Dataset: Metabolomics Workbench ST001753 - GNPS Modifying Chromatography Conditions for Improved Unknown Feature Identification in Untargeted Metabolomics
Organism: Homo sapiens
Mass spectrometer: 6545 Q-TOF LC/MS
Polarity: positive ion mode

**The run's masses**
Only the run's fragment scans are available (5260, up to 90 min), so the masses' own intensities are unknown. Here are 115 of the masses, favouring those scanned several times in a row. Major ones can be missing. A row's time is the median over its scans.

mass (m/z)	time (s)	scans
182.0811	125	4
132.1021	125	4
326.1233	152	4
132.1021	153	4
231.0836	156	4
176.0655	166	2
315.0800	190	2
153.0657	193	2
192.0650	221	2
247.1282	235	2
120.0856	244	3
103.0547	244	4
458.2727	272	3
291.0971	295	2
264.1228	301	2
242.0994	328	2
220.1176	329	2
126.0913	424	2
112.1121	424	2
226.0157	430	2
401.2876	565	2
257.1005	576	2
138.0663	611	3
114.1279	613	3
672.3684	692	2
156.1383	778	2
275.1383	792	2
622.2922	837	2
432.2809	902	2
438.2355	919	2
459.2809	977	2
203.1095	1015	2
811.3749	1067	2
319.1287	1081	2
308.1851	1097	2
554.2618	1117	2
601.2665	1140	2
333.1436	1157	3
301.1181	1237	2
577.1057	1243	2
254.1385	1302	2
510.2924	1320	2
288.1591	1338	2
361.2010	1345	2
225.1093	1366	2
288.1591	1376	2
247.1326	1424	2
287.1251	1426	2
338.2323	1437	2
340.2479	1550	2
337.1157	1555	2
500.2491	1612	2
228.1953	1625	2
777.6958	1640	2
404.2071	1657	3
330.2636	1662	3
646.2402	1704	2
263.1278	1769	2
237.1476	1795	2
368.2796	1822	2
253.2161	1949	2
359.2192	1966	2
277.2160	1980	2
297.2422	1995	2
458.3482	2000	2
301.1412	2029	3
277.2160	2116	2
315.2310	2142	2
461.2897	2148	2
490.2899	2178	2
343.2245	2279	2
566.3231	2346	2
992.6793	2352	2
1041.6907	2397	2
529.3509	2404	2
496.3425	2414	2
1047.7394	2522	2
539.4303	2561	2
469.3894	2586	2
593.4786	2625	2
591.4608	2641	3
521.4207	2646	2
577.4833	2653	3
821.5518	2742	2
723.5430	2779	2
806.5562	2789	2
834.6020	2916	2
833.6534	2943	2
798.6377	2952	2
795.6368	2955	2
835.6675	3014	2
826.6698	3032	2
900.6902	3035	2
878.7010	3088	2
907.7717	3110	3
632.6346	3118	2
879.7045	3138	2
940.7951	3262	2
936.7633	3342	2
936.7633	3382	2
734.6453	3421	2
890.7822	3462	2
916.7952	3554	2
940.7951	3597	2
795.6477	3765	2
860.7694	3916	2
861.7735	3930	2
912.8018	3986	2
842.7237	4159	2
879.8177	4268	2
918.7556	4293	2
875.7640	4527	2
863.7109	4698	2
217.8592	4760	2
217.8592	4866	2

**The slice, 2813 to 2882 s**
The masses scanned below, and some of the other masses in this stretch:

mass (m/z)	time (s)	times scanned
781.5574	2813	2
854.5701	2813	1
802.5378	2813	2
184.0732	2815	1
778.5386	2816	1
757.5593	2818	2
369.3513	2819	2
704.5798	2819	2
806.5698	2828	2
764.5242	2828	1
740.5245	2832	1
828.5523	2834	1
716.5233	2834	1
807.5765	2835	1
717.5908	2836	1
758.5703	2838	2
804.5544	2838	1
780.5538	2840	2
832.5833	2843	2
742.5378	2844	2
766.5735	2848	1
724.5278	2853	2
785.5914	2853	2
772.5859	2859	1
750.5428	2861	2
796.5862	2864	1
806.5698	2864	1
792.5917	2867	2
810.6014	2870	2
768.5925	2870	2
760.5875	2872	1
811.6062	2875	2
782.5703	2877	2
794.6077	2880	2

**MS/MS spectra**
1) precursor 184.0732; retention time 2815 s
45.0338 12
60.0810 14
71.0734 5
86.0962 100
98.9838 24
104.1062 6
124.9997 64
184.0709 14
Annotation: Composition C5H15NO4P+; not identified further. Estimated probability 1.00.
Peak assignments: 184.0709 = C5H15NO4P+ precursor; 124.9997 = C2H6O4P+ (loss of C3H9N); 104.1062 = C5H14NO+ (loss of HPO3); 98.9838 = H4O4P+ (loss of C5H11N); 86.0962 = C5H12N+ (loss of H3PO4); 60.0810 = C3H10N+ (loss of C2H5O4P); 45.0338 = C2H5O+ (loss of C3H10NO3P)

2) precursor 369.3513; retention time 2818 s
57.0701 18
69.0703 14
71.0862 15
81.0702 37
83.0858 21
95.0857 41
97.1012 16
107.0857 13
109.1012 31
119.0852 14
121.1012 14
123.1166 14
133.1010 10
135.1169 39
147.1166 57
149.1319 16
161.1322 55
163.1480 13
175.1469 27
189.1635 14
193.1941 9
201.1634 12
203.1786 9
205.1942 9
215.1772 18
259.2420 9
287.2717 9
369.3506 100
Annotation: Composition C27H45+; not identified further. Estimated probability 1.00.
Peak assignments: 369.3506 = C27H45+ precursor; 287.2717 = C21H35+ (loss of C6H10); 259.2420 = C19H31+ (loss of C8H14); 205.1942 = C15H25+ (loss of C12H20); 203.1786 = C15H23+ (loss of C12H22); 201.1634 = C15H21+ (loss of C12H24); 193.1941 = C14H25+ (loss of C13H20); 189.1635 = C14H21+ (loss of C13H24); 175.1469 = C13H19+ (loss of C14H26); 163.1480 = C12H19+; 161.1322 = C12H17+; 149.1319 = C11H17+; 147.1166 = C11H15+; 135.1169 = C10H15+; 133.1010 = C10H13+; 123.1166 = C9H15+; 121.1012 = C9H13+; 119.0852 = C9H11+; 109.1012 = C8H13+; 107.0857 = C8H11+; 97.1012 = C7H13+; 95.0857 = C7H11+; 83.0858 = C6H11+; 81.0702 = C6H9+; 71.0862 = C5H11+; 69.0703 = C5H9+; 57.0701 = C4H9+

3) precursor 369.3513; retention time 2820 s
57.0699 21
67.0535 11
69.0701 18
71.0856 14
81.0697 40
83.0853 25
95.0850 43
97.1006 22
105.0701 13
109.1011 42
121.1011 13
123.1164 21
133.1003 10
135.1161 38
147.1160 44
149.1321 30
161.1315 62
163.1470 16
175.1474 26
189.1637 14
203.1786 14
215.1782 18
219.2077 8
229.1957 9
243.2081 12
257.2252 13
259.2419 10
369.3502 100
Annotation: Composition C27H45+; not identified further. Estimated probability 1.00.
Peak assignments: 369.3502 = C27H45+ precursor; 259.2419 = C19H31+ (loss of C8H14); 257.2252 = C19H29+ (loss of C8H16); 215.1782 = C16H23+ (loss of C11H22); 203.1786 = C15H23+ (loss of C12H22); 189.1637 = C14H21+ (loss of C13H24); 175.1474 = C13H19+ (loss of C14H26); 163.1470 = C12H19+; 161.1315 = C12H17+; 149.1321 = C11H17+; 147.1160 = C11H15+; 135.1161 = C10H15+; 133.1003 = C10H13+; 123.1164 = C9H15+; 121.1011 = C9H13+; 109.1011 = C8H13+; 105.0701 = C8H9+; 97.1006 = C7H13+; 95.0850 = C7H11+; 83.0853 = C6H11+; 81.0697 = C6H9+; 71.0856 = C5H11+; 69.0701 = C5H9+; 67.0535 = C5H7+; 57.0699 = C4H9+

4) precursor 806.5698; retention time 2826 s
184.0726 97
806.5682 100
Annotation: [M+H]+ of PC 38:6, C46H80NO8P. Estimated probability 0.94.
Peak assignments: 806.5682 = C46H81NO8P+ precursor; 184.0726 = C5H15NO4P+

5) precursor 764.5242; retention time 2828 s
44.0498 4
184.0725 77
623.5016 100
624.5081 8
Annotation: Composition C43H75NO8P+; not identified further. Estimated probability 1.00.
Peak assignments: 624.5081 = C37H71NO4P+ (loss of C6H4O4); 623.5016 = C41H67O4+ (loss of C2H8NO4P); 184.0725 = C5H15NO4P+; 44.0498 = C2H6N+

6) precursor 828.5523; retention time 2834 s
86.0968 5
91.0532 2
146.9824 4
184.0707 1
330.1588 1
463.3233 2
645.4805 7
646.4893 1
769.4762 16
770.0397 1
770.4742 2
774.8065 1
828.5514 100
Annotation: Likely formula C46H80NO8P ([M+Na]+, ion C46H80NNaO8P+). Estimated probability 0.85.
Peak assignments: 828.5514 = C46H80NNaO8P+ precursor; 770.4742 = C42H70NNaO8P+ (loss of C4H10); 769.4762 = C43H71NaO8P+ (loss of C3H9N); 146.9824 = C2H5NaO4P+; 91.0532 = C7H7+; 86.0968 = C5H12N+

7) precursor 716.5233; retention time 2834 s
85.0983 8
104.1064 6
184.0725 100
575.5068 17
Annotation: Composition C39H75NO8P+; not identified further. Estimated probability 1.00.
Peak assignments: 184.0725 = C5H15NO4P+; 104.1064 = C5H14NO+

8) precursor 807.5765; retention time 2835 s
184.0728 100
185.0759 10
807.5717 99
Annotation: A weak lead: PC 38:6, C46H80NO8P, [M+H]+. What was isolated is the M+1 isotope of that ion. Estimated probability 0.66.

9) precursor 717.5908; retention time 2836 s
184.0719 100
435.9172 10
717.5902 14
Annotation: Composition C40H82N2O6P+; not identified further.

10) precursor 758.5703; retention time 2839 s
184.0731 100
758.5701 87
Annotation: [M+H]+ of PC 34:2, C42H80NO8P. Estimated probability 0.99.
Peak assignments: 758.5701 = C42H81NO8P+ precursor; 184.0731 = C5H15NO4P+

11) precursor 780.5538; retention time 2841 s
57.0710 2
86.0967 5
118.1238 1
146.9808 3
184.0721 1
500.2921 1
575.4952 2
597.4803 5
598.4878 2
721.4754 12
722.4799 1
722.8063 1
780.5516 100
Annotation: Appears at about the same time as scan 10, and together they fit one molecule, C42H80NO8P, as [M+H]+ there and [M+Na]+ here. A weak lead: PC 34:2, C42H80NO8P, [M+Na]+. Another ion of the same compound would help confirm this. Estimated probability 0.66.
Peak assignments: 780.5516 = C42H80NNaO8P+ precursor; 721.4754 = C39H71NaO8P+ (loss of C3H9N); 146.9808 = C2H5NaO4P+; 86.0967 = C5H12N+

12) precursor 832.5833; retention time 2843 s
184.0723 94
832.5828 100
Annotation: Fragments are those of a phosphatidylcholine. Mass fits PC 40:7, C48H82NO8P, as [M+H]+.
Peak assignments: 832.5828 = C48H83NO8P+ precursor; 184.0723 = C5H15NO4P+

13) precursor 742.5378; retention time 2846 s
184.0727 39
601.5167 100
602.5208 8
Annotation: Composition C41H77NO8P+; not identified further. Estimated probability 0.99.
Peak assignments: 601.5167 = C39H69O4+ (loss of C2H8NO4P); 184.0727 = C5H15NO4P+

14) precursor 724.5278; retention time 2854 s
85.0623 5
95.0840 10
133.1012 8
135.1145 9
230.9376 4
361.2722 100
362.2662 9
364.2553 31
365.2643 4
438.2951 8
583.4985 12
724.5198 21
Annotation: Composition C41H75NO7P+; not identified further. Estimated probability 1.00. Likely class: Glycerophospholipids.
Peak assignments: 724.5198 = C41H75NO7P+ precursor; 438.2951 = C21H45NO6P+; 361.2722 = C23H37O3+; 133.1012 = C10H13+

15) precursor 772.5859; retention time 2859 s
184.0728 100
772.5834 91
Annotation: Likely formula C43H82NO8P ([M+H]+, ion C43H83NO8P+). Estimated probability 0.95. Likely class: Glycerophospholipids.
Peak assignments: 772.5834 = C43H83NO8P+ precursor; 184.0728 = C5H15NO4P+

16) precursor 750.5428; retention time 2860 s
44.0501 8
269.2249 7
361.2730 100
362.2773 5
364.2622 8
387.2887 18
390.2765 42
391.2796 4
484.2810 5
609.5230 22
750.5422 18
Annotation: Likely formula C43H76NO7P ([M+H]+, ion C43H77NO7P+). Estimated probability 0.96.
Peak assignments: 750.5422 = C43H77NO7P+ precursor; 609.5230 = C41H69O3+ (loss of C2H8NO4P); 484.2810 = C25H43NO6P+; 387.2887 = C25H39O3+; 364.2622 = C25H34NO+; 361.2730 = C23H37O3+; 269.2249 = C20H29+; 44.0501 = C2H6N+

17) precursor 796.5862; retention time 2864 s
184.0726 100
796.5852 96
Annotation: Likely formula C45H82NO8P ([M+H]+, ion C45H83NO8P+). Estimated probability 1.00.
Peak assignments: 796.5852 = C45H83NO8P+ precursor; 184.0726 = C5H15NO4P+

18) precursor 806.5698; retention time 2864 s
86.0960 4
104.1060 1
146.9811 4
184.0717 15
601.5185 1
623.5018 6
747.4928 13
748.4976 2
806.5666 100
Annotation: Composition C44H82NNaO8P+; not identified further. Estimated probability 0.90.
Peak assignments: 806.5666 = C44H82NNaO8P+ precursor; 747.4928 = C41H73NaO8P+ (loss of C3H9N); 601.5185 = C39H69O4+; 146.9811 = C2H5NaO4P+; 104.1060 = C5H14NO+; 86.0960 = C5H12N+

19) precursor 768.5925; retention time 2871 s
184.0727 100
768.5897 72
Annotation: [M+H]+ of PC O-36:4, C44H82NO7P. Estimated probability 0.97.
Peak assignments: 768.5897 = C44H83NO7P+ precursor; 184.0727 = C5H15NO4P+

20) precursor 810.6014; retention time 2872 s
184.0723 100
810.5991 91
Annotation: Level 3: PC 38:4 | C46H84NO8P | [M+H]+. Only the total of carbons and double bonds is known.
Peak assignments: 810.5991 = C46H85NO8P+ precursor; 184.0723 = C5H15NO4P+

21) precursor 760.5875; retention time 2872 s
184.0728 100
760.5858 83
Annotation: Likely formula C42H82NO8P ([M+H]+, ion C42H83NO8P+). Estimated probability 0.82. Likely class: Glycerophospholipids.
Peak assignments: 760.5858 = C42H83NO8P+ precursor; 184.0728 = C5H15NO4P+

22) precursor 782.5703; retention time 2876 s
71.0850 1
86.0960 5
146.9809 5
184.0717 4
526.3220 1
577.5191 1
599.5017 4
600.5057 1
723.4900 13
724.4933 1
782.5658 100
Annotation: Elutes with scan 21, and the two masses fit one molecule, C42H82NO8P, as [M+H]+ there and [M+Na]+ here. Likely the lipid PC 34:1 (C42H82NO8P, [M+Na]+). Estimated probability 0.77.
Peak assignments: 782.5658 = C42H82NNaO8P+ precursor; 723.4900 = C39H73NaO8P+ (loss of C3H9N); 577.5191 = C37H69O4+; 146.9809 = C2H5NaO4P+; 86.0960 = C5H12N+; 71.0850 = C5H11+

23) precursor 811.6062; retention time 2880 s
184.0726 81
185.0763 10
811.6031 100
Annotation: [M+H]+ of PC 38:4, C46H84NO8P. What was isolated is the M+1 isotope of that ion. Estimated probability 0.91.

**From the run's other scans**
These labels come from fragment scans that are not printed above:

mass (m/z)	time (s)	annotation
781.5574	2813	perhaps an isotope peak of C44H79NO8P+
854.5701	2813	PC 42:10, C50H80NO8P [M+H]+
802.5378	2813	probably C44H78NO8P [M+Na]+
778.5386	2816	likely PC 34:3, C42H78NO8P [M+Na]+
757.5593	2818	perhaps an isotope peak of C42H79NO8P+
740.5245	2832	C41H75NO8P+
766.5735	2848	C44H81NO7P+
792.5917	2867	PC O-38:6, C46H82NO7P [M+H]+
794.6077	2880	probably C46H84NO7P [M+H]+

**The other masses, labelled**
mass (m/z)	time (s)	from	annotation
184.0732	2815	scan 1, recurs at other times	C5H15NO4P+ (perhaps background, or a peak's tail)
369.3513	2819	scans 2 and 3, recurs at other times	C27H45+ (perhaps background, or a peak's tail)
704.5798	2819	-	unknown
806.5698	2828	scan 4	PC 38:6, C46H80NO8P [M+H]+
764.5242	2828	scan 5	C43H75NO8P+
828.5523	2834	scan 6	probably C46H80NO8P [M+Na]+
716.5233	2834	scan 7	C39H75NO8P+
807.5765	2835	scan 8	perhaps an isotope peak of C46H81NO8P+
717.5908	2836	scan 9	probably C40H82N2O6P+
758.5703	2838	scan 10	PC 34:2, C42H80NO8P [M+H]+
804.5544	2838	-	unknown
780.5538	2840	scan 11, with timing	probably [M+Na]+ of the molecule that gives 758.5703 (PC 34:2)
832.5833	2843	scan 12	PC 40:7, C48H82NO8P [M+H]+
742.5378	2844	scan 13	C41H77NO8P+
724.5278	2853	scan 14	C41H75NO7P+
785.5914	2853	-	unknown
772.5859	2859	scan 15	probably C43H82NO8P [M+H]+
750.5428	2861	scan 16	probably C43H76NO7P [M+H]+
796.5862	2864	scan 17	probably C45H82NO8P [M+H]+
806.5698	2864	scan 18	C44H82NNaO8P+
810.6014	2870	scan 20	PC 38:4, C46H84NO8P [M+H]+
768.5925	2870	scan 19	PC O-36:4, C44H82NO7P [M+H]+
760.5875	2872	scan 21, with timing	probably [M+H]+ of the molecule that gives 782.5703 (likely PC 34:1)
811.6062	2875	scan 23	perhaps an isotope peak of C46H85NO8P+
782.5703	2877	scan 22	likely PC 34:1, C42H82NO8P [M+Na]+

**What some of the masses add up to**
- At 2838 s, 2 masses probably come from one molecule, PC 34:2 (C42H80NO8P): 758.5703 [M+H]+ and 780.5538 [M+Na]+.
- At 2877 s, 2 masses probably come from one molecule, likely PC 34:1 (C42H82NO8P): 782.5703 [M+Na]+ and 760.5875 [M+H]+.